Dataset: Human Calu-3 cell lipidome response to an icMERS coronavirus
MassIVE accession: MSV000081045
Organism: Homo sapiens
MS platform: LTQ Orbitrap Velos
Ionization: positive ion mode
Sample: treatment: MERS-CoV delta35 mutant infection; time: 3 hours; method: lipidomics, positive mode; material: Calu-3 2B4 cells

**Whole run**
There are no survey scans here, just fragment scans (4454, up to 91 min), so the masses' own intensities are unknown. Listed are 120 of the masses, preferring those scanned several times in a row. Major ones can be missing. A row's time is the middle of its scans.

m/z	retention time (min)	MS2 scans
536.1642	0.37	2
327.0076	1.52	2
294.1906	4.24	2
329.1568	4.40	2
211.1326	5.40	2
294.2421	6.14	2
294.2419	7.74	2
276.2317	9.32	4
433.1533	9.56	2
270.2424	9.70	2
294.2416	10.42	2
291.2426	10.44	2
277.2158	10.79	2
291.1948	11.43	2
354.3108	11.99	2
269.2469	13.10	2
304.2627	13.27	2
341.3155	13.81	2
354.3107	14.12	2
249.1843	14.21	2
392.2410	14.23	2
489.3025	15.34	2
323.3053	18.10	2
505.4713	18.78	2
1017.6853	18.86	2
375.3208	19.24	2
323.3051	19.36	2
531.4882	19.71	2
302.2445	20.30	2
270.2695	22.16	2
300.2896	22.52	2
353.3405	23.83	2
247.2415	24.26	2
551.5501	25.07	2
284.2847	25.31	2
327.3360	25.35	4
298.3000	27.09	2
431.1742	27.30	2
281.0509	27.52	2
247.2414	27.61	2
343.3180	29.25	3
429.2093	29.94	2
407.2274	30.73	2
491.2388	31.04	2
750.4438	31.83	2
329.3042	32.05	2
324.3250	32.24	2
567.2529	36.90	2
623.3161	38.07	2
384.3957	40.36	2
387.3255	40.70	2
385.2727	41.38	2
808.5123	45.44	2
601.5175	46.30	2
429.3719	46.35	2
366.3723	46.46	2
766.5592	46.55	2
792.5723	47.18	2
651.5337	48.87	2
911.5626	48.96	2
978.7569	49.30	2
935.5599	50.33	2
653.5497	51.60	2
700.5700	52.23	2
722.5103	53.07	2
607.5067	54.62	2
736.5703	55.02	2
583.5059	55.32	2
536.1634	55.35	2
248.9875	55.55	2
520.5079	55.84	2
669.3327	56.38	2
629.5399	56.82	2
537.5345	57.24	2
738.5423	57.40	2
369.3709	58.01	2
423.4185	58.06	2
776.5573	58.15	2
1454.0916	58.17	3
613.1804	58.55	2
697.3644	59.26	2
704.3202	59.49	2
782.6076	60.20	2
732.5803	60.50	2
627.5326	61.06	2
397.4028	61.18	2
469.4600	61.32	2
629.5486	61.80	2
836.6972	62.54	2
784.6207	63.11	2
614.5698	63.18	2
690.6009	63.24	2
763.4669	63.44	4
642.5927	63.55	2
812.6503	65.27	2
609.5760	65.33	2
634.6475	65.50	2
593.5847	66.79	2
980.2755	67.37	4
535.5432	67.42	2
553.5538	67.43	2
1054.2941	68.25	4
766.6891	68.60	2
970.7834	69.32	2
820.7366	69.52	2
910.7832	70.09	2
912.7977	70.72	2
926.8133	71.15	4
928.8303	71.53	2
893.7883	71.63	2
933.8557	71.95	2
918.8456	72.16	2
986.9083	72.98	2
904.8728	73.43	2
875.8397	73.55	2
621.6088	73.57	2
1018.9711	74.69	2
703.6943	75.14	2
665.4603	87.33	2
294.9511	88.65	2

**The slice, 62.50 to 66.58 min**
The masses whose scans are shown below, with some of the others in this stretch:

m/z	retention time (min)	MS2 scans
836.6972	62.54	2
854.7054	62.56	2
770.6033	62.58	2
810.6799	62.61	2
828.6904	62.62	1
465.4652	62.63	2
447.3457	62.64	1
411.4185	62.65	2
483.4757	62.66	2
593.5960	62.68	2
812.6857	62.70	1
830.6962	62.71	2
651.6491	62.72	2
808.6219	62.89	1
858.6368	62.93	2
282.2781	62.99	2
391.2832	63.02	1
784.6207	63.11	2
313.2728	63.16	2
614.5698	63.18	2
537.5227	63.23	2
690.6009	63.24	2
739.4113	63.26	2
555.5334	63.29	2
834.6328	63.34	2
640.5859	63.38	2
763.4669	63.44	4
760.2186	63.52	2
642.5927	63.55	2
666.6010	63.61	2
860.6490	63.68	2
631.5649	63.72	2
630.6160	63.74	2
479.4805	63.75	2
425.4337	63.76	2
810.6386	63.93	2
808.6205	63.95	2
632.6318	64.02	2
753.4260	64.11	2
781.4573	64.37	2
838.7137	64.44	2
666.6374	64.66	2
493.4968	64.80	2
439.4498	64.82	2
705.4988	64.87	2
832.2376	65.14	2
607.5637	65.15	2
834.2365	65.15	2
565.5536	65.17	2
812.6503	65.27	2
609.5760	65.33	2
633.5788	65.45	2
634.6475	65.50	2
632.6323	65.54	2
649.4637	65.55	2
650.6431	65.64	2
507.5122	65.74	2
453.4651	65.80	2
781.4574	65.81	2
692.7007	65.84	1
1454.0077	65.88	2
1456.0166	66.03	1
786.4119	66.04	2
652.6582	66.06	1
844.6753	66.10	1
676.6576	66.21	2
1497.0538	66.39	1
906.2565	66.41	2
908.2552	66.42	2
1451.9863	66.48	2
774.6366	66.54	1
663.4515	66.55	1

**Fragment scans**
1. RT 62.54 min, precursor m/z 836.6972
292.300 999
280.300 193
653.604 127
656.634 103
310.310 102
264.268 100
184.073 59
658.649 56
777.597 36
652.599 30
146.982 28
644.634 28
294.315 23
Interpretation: A weak lead: HexCer 44:3;O2, C50H93NO8, [M+H]+.
Assigned peaks: 658.649: C44H84NO2+ (loss of C6H10O6); 656.634: C44H82NO2+ (loss of C6H12O6); 653.604: C41H81O5+ (loss of C9H13NO3); 310.310: C20H40NO+; 292.300: C20H38N+; 280.300: C19H38N+; 264.268: C18H34N+

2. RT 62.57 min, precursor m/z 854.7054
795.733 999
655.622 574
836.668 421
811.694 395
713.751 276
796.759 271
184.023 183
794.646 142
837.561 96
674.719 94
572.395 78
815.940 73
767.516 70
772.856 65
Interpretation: Tentative composition C50H96NO9+. This ion alone may not settle the call.

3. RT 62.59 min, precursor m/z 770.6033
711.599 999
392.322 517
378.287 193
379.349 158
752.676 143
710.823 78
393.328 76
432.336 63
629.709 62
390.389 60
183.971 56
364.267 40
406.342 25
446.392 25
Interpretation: Tentative composition C44H85NO7P+.

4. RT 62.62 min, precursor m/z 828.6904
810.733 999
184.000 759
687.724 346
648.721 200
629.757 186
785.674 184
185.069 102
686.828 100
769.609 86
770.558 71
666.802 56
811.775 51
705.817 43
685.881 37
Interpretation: Tentative composition C48H94NO9+. A better scan would help confirm this.
Assigned peaks: 185.069: C8H11NO4+•; 184.000: C7H4O6+•

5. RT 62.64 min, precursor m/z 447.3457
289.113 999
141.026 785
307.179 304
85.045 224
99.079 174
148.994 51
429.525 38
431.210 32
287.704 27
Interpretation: Tentative composition C28H47O4+. A better scan would help confirm this. Some main peaks are unassigned, so the spectrum may be mixed.

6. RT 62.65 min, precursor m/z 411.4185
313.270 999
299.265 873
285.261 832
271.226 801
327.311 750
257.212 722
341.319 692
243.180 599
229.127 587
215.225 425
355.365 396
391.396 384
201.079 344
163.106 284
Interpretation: Tentative composition C27H55O2+. A better scan would help confirm this. Some main peaks are unassigned, so the spectrum may be mixed.

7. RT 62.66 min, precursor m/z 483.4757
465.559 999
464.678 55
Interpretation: Tentative composition C31H63O3+. A better scan would help confirm this. Some main peaks are unassigned, so the spectrum may be mixed.

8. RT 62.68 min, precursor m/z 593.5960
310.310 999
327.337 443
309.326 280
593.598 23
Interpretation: [M+H]+ of C38H76N2O2; probably CCCCCCCCCCCCCCCCCC(=O)NCCNC(=O)CCCCCCCCCCCCCCCCC or a near isomer. Class: Fatty Acyls.
Assigned peaks: 593.598: precursor; 327.337: C20H43N2O+; 310.310: C20H40NO+; 309.326: C20H41N2+

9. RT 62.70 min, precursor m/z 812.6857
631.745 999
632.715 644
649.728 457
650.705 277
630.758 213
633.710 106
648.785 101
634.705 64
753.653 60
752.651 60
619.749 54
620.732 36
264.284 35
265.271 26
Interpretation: Tentative composition C48H95NO6P+. This ion alone may not settle the call.

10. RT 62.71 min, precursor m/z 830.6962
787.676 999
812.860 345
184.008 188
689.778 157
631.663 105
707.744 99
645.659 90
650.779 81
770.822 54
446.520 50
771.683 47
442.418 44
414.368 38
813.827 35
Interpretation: Ion formula C48H97NO7P+; adduct and structure open. A better scan would help confirm this.

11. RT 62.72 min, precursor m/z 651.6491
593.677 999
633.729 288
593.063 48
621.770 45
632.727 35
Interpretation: Likely inorganic or metal-containing ion.

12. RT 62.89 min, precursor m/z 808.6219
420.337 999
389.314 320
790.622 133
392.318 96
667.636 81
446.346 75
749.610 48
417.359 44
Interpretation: Tentative composition C47H87NO7P+. A better scan would help confirm this.
Assigned peaks: 667.636: C46H83O2+ (loss of CH4NO5P)

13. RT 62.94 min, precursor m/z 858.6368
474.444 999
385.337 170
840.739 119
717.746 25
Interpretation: Ion formula C51H89NO7P+; adduct and structure open. Class: Glycerophospholipids. A better scan would help confirm this.

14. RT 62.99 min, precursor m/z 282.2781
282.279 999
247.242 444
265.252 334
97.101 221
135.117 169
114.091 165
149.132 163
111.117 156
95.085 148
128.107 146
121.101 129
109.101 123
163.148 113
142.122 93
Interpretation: A weak lead: FA 18:1 amide, C18H35NO, [M+H]+.
Assigned peaks: 282.279: precursor; 265.252: C18H33O+ (loss of NH3); 247.242: C18H31+ (loss of H2O + NH3); 149.132: C11H17+; 142.122: C8H16NO+ (loss of C10H20); 135.117: C10H15+; 128.107: C7H14NO+ (loss of C11H22); 121.101: C9H13+; 114.091: C6H12NO+ (loss of C12H24); 111.117: C8H15+ (loss of C10H21NO); 109.101: C8H13+ (loss of C10H23NO); 97.101: C7H13+ (loss of C11H23NO); 95.085: C7H11+ (loss of C11H25NO)

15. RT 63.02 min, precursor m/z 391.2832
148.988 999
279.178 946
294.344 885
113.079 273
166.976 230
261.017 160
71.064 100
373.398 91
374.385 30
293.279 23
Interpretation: Tentative composition C24H39O4+. A better scan would help confirm this. Some main peaks are unassigned, so the spectrum may be mixed.

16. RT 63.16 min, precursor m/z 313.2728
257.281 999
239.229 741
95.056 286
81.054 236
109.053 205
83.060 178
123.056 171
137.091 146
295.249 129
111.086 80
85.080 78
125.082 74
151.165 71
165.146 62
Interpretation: Tentative composition C19H37O3+. A better scan would help confirm this.

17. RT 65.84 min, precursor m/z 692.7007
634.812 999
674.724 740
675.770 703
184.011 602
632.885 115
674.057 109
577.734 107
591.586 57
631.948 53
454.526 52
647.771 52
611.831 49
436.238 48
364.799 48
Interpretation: Likely inorganic or metal-containing ion.

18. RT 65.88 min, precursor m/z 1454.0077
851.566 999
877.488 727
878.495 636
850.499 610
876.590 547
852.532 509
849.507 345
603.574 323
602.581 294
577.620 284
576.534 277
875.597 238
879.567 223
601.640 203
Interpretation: Tentative composition C81H147O17P2+. This ion alone may not settle the call. Some main peaks are unassigned, so the spectrum may be mixed.

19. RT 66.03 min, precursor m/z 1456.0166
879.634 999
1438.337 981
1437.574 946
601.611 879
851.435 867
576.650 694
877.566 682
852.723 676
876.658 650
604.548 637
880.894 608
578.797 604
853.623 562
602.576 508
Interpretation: Tentative composition C81H149O17P2+. This ion alone may not settle the call. Some main peaks are unassigned, so the spectrum may be mixed.

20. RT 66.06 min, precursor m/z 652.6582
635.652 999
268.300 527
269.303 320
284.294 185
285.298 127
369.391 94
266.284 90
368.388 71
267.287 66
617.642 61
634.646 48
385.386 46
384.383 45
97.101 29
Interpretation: Ion formula C42H86NO3+; adduct and structure open.

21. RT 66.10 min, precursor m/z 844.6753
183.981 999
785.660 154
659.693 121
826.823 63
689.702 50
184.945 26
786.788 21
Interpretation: Tentative composition C48H95NO8P+. A better scan would help confirm this.

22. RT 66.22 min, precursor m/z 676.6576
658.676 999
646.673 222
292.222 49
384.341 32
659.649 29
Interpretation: Ion formula C44H86NO3+; adduct and structure open. A better scan would help confirm this. Some main peaks are unassigned, so the spectrum may be mixed.

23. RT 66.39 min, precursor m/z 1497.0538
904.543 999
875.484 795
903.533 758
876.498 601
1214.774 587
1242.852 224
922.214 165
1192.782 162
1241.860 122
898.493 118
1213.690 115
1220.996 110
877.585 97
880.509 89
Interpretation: Tentative composition C83H152NO17P2+. A better scan would help confirm this. Some main peaks are unassigned, so the spectrum may be mixed.

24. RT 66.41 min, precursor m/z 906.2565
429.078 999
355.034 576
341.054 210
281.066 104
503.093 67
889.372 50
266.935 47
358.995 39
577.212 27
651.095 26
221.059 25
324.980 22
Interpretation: Likely siloxane background ion. A better scan would help confirm this.

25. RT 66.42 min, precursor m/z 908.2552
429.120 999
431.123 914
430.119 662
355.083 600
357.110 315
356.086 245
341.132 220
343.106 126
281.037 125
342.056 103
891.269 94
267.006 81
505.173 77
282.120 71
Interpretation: Likely siloxane background ion. A better scan would help confirm this.

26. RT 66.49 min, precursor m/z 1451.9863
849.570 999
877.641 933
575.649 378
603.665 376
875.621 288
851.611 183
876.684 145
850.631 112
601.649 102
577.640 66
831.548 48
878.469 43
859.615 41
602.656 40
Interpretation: Tentative composition C79H146NaO17P2+. A better scan would help confirm this. Some main peaks are unassigned, so the spectrum may be mixed.

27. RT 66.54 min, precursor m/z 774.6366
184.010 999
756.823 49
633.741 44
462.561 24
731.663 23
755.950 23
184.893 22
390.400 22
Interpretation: Tentative composition C44H89NO7P+. A better scan would help confirm this. Some main peaks are unassigned, so the spectrum may be mixed.

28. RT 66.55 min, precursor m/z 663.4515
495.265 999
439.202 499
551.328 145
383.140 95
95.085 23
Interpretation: [M+H]+ of C42H63O4P; probably Tris(2,4-di-tert-butylphenyl)phosphate, CC(C)(C)c1ccc(OP(=O)(Oc2ccc(C(C)(C)C)cc2C(C)(C)C)Oc2ccc(C(C)(C)C)cc2C(C)(C)C)c(C(C)(C)C)c1 or a near isomer. Class: Organic phosphoric acids and derivatives.
Assigned peaks: 551.328: C34H48O4P+ (loss of C8H16); 495.265: C30H40O4P+ (loss of C12H24); 439.202: C26H32O4P+; 383.140: C22H24O4P+
Chance of each structure for C42H63O4P [M+H]+: Tris(2,4-di-tert-butylphenyl)phosphate, CC(C)(C)c1ccc(OP(=O)(Oc2ccc(C(C)(C)C)cc2C(C)(C)C)Oc2ccc(C(C)(C)C)cc2C(C)(C)C)c(C(C)(C)C)c1 0.43; tris(3,5-ditert-butylphenyl) phosphate, CC(C)(C)c1cc(OP(=O)(Oc2cc(C(C)(C)C)cc(C(C)(C)C)c2)Oc2cc(C(C)(C)C)cc(C(C)(C)C)c2)cc(C(C)(C)C)c1 0.03; not listed 0.54

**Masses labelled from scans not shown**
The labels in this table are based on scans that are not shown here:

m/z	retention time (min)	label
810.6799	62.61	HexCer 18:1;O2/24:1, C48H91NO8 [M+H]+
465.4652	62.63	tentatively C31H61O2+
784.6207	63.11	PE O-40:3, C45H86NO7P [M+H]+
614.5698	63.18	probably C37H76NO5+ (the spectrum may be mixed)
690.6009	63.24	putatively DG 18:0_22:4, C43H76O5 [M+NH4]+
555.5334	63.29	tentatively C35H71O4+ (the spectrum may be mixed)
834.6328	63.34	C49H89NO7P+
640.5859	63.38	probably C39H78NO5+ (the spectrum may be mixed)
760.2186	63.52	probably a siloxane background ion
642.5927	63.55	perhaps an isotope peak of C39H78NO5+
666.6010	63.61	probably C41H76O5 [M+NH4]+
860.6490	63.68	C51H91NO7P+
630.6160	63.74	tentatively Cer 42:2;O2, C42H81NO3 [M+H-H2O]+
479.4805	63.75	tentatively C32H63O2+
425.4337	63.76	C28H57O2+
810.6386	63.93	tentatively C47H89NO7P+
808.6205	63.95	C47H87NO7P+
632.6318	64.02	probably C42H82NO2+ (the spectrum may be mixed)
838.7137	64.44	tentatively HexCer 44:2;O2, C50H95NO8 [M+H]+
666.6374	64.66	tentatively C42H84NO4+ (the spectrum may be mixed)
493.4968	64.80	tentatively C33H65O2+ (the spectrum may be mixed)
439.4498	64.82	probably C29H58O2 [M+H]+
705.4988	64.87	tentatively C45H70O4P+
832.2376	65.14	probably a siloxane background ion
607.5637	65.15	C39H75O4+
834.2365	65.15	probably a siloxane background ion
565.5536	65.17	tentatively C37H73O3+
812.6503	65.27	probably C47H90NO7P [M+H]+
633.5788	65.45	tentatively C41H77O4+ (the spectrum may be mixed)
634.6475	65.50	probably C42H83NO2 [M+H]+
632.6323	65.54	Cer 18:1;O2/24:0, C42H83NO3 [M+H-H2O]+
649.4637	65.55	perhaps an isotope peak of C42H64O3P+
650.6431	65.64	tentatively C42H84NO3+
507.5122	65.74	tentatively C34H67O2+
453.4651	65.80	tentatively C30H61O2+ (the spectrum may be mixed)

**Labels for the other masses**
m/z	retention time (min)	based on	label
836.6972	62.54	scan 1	tentatively HexCer 44:3;O2, C50H93NO8 [M+H]+
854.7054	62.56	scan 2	tentatively C50H96NO9+
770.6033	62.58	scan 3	tentatively C44H85NO7P+
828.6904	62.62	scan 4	tentatively C48H94NO9+
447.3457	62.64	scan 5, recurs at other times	tentatively C28H47O4+ (the spectrum may be mixed) (perhaps background, or a peak's tail)
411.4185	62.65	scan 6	tentatively C27H55O2+ (the spectrum may be mixed)
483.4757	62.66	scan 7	tentatively C31H63O3+ (the spectrum may be mixed)
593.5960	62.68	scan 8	likely CCCCCCCCCCCCCCCCCC(=O)NCCNC(=O)CCCCCCCCCCCCCCCCC or an isomer, C38H76N2O2 [M+H]+, usually a lab contaminant
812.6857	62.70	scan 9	tentatively C48H95NO6P+
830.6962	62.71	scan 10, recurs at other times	probably C48H97NO7P+ (perhaps background, or a peak's tail)
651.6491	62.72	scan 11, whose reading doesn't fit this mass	not assigned
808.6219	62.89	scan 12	tentatively C47H87NO7P+
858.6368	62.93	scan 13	probably C51H89NO7P+
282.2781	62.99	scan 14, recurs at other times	tentatively FA 18:1 amide, C18H35NO [M+H]+, usually a lab contaminant (perhaps background, or a peak's tail)
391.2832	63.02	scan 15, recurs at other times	tentatively C24H39O4+ (the spectrum may be mixed) (perhaps background, or a peak's tail)
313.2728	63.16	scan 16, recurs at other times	tentatively C19H37O3+ (perhaps background, or a peak's tail)
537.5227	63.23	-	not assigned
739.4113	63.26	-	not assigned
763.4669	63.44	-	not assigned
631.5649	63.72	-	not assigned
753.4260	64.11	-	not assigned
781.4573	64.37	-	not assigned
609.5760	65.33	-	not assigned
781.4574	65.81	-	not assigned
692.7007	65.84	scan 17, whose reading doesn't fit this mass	not assigned
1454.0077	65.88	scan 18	tentatively C81H147O17P2+ (the spectrum may be mixed)
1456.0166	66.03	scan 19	tentatively C81H149O17P2+ (the spectrum may be mixed)
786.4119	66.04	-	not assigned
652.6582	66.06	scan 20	probably C42H86NO3+
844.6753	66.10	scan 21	tentatively C48H95NO8P+
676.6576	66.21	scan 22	probably C44H86NO3+ (the spectrum may be mixed)
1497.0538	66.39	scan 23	tentatively C83H152NO17P2+ (the spectrum may be mixed)
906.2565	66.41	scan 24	probably a siloxane background ion
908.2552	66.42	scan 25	probably a siloxane background ion
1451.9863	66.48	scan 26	tentatively C79H146NaO17P2+ (the spectrum may be mixed)
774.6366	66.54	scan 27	tentatively C44H89NO7P+ (the spectrum may be mixed)
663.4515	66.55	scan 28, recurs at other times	likely Tris(2,4-di-tert-butylphenyl)phosphate or an isomer, C42H63O4P [M+H]+, usually a lab contaminant (perhaps background, or a peak's tail)